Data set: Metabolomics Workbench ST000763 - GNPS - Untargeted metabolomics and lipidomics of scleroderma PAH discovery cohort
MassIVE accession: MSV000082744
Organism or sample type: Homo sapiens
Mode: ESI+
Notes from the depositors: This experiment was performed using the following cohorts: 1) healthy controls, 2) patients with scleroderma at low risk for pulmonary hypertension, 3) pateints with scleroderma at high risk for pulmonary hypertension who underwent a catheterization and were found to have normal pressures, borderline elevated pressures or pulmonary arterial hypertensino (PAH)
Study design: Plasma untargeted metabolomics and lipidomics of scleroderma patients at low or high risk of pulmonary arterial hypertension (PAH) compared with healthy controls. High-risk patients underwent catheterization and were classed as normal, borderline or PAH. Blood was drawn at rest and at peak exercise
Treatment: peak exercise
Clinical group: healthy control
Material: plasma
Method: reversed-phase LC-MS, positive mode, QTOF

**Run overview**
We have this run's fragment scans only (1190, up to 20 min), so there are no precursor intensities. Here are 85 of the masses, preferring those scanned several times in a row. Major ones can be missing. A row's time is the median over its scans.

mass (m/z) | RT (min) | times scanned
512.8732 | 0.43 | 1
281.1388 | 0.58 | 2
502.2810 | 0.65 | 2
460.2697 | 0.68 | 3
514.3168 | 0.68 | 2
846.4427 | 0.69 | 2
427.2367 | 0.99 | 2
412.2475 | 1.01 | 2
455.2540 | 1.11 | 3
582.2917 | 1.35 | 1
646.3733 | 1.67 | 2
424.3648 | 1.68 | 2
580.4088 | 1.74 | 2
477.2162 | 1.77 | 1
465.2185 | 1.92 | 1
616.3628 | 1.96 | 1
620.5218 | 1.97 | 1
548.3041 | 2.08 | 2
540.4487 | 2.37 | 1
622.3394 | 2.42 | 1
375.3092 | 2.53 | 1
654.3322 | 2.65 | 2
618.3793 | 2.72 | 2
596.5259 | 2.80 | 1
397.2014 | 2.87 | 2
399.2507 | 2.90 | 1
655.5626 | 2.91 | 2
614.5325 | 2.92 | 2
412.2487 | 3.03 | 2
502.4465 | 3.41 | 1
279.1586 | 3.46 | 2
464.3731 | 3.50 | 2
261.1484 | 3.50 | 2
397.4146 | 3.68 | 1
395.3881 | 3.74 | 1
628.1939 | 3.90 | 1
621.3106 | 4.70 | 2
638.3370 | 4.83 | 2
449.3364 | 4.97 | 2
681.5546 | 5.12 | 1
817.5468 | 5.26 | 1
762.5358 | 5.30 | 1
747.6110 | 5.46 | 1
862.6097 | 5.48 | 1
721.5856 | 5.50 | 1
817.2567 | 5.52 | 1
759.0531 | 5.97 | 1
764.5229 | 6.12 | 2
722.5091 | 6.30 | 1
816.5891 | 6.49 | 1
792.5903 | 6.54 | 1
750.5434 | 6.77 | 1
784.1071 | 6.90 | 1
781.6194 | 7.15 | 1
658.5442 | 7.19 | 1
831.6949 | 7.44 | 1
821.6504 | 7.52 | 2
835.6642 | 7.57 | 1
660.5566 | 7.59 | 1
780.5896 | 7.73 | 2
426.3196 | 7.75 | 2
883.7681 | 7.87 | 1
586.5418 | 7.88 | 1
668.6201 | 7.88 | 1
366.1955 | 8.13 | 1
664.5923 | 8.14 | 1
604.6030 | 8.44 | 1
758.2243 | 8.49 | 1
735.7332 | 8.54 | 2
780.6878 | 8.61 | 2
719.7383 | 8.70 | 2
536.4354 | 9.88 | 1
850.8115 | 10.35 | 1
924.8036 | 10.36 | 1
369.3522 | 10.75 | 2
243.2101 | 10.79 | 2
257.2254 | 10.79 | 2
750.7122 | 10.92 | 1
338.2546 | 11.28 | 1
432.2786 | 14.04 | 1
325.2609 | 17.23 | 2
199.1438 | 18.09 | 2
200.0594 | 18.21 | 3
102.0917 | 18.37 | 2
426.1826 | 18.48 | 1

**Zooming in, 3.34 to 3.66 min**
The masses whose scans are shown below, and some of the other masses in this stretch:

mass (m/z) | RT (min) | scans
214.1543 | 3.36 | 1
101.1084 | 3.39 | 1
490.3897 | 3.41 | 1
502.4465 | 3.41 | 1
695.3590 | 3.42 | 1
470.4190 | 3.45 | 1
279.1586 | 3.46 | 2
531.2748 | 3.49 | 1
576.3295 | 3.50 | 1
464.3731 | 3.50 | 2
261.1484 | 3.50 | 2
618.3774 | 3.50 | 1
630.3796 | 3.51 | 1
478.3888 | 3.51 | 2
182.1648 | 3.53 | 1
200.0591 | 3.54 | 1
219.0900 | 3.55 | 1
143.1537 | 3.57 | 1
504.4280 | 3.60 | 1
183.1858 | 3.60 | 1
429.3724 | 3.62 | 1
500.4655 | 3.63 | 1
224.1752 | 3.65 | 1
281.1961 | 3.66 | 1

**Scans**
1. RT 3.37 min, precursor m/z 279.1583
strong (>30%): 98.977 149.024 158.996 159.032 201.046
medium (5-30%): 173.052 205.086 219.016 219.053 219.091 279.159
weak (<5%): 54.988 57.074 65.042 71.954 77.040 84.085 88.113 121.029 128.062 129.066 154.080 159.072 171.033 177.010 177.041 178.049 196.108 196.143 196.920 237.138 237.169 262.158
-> Probably not a sample metabolite as such: calcium adduct ion, CaC10H27N2O4+.

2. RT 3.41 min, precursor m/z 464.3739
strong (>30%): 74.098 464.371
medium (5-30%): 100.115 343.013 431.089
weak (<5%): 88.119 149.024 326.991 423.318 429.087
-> Best ion formula, uncertain: C28H50NO4+. Class: Steroids and steroid derivatives.
Peak formulas, by exact mass:
  464.371 C28H50NO4+ (precursor)
  149.024 C8H5O3+
  74.098 C4H12N+

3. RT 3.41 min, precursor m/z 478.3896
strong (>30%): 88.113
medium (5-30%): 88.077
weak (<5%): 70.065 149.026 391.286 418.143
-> Candidate ion formulas, none certain: C29H52NO4+, score 0.71. Under C29H52NO4+: fragments: 88.113 C5H14N+, 88.077 C4H10NO+. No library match.

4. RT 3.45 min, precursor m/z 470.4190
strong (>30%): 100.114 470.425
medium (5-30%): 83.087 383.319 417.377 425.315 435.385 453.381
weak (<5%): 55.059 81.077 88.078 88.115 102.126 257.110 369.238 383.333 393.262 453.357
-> Ion formula C28H56NO4+; adduct and structure open.
Peak formulas, by exact mass:
  470.425 C28H56NO4+ (precursor)
  435.385 C28H51O3+
  417.377 C28H49O2+
  383.319 C23H43O4+
  100.114 C6H14N+
  83.087 C6H11+
Possible structures for C28H55NO4 [M+H]+ (probability):
  CCCCCCCCCCCCCCCCCCOC(=O)C(CC(C)C)N(C)C(=O)OCC: 0.05
  CCCCCCCCCCCCCCCCCOC(=O)C(CC(C)C)N(C)C(=O)OCCC: 0.05
  CCCCCCCCCCCCCCCOC(=O)C(CC(C)C)N(C)C(=O)OCC(C)(C)C: 0.05
  CCCCCCCCCCCCCCCCOC(=O)C(CC(C)C)N(C)C(=O)OCC(C)C: 0.05
  CCCCCCCCCCCCCCCCOC(=O)C(CC(C)C)N(C)C(=O)OCCCC: 0.04
  something else: 0.76

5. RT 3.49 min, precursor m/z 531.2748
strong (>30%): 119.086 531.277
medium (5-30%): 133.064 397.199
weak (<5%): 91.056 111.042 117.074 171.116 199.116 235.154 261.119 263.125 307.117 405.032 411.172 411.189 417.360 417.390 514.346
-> Best ion formula, uncertain: C33H39O6+. This ion alone may not settle the call.
Peak formulas, by exact mass:
  531.277 C33H39O6+ (precursor)
  235.154 C11H23O5+
  133.064 C9H9O+
  119.086 C9H11+

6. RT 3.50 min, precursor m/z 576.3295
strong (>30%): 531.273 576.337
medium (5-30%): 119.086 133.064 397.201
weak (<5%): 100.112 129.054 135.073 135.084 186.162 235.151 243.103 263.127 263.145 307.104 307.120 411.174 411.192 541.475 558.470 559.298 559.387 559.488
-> Losses from the precursor: C2H7N to 531.273. Fragments with one fitting formula: 119.086 C9H11+. Formula: undetermined. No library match.

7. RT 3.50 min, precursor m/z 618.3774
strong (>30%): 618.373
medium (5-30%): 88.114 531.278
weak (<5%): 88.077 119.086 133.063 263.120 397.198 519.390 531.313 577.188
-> Fragments with one fitting formula: 119.086 C9H11+, 88.114 C5H14N+. Formula: undetermined. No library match.

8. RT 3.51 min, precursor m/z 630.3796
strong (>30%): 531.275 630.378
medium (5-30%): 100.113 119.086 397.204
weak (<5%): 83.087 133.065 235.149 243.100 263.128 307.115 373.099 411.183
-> Fragments with one fitting formula: 100.113 C6H14N+. Candidate ion formulas, none certain: C39H52NO6+, score 0.15. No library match.

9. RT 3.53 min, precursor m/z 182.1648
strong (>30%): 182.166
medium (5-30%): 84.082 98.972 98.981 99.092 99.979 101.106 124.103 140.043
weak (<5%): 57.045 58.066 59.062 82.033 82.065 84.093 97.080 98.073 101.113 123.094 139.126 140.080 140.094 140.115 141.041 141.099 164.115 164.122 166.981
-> Best ion formula, uncertain: C10H20N3+.

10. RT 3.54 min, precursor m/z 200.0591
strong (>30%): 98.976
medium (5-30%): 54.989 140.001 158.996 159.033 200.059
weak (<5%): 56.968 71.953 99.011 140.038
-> Probably not a sample metabolite as such: calcium adduct ion, CaC7H14NO3+.

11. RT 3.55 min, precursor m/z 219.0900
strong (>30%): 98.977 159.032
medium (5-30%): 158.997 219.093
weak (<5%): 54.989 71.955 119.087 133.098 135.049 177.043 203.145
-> Likely metal adduct ion.

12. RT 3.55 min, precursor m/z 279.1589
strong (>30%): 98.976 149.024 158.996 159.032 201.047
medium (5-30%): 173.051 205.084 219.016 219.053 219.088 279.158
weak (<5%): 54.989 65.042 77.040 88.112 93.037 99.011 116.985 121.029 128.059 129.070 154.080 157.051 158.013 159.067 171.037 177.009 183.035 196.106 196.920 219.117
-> Probably not a sample metabolite as such: calcium adduct ion, CaC10H27N2O4+.

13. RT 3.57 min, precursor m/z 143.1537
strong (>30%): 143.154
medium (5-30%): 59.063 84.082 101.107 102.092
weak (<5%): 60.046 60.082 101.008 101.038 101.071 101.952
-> Ion C8H19N2+, likely [M+H]+ of C8H18N2; structure open. Class: Organonitrogen compounds.
Peak formulas, by exact mass:
  143.154 C8H19N2+ (precursor)
  101.107 C5H13N2+
  84.082 C5H10N+
  60.082 C3H10N+
Possible structures for C8H18N2 [M+H]+ (probability):
  N,N'-di(propan-2-yl)ethene-1,2-diamine, CC(C)NC=CNC(C)C: 0.06
  N,N'-di(propan-2-yl)ethanimidamide, CC(=NC(C)C)NC(C)C: 0.06
  something else: 0.88

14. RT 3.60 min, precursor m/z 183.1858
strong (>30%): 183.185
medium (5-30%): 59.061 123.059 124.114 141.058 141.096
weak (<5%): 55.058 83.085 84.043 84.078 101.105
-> Fragments with one fitting formula: 83.085 C6H11+, 59.061 C2H7N2+. Formula: undetermined. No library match.

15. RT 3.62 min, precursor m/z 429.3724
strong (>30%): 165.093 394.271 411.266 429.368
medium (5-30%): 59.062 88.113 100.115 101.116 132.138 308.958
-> Ion formula C29H49O2+; adduct and structure open. This scan alone may not settle the call.

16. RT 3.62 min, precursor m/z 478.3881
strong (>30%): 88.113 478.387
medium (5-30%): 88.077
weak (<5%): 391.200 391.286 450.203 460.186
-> Best ion formula, uncertain: C29H52NO4+. This scan alone may not settle the call.
Peak formulas, by exact mass:
  478.387 C29H52NO4+ (precursor)
  88.113 C5H14N+
  88.077 C4H10NO+

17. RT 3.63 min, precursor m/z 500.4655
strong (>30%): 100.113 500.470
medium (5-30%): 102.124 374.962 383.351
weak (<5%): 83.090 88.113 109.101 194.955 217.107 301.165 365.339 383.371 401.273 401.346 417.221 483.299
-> Fragments with one fitting formula: 100.113 C6H14N+. Candidate ion formulas, none certain: C30H62NO4+, score 0.48. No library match.

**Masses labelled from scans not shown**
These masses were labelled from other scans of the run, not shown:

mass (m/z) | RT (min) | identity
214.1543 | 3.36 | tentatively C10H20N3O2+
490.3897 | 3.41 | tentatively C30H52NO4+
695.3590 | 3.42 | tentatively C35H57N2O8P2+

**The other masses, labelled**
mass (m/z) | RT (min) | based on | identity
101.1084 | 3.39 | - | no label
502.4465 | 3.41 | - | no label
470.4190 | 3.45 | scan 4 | C28H56NO4+
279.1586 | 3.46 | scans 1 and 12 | probably a calcium adduct ion
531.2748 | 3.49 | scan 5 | tentatively C33H39O6+
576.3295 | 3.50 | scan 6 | no label
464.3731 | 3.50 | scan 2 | tentatively C28H50NO4+
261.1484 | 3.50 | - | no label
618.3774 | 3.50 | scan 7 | no label
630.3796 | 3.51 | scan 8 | no label
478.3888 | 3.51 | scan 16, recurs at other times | tentatively C29H52NO4+ (perhaps background, or a peak's tail)
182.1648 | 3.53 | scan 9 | tentatively C10H20N3+
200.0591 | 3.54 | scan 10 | probably a calcium adduct ion
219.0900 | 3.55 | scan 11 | probably a metal adduct ion
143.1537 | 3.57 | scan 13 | probably C8H18N2 [M+H]+
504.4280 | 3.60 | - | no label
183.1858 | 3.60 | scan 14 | no label
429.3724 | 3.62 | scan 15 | probably C29H49O2+
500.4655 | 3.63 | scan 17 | no label
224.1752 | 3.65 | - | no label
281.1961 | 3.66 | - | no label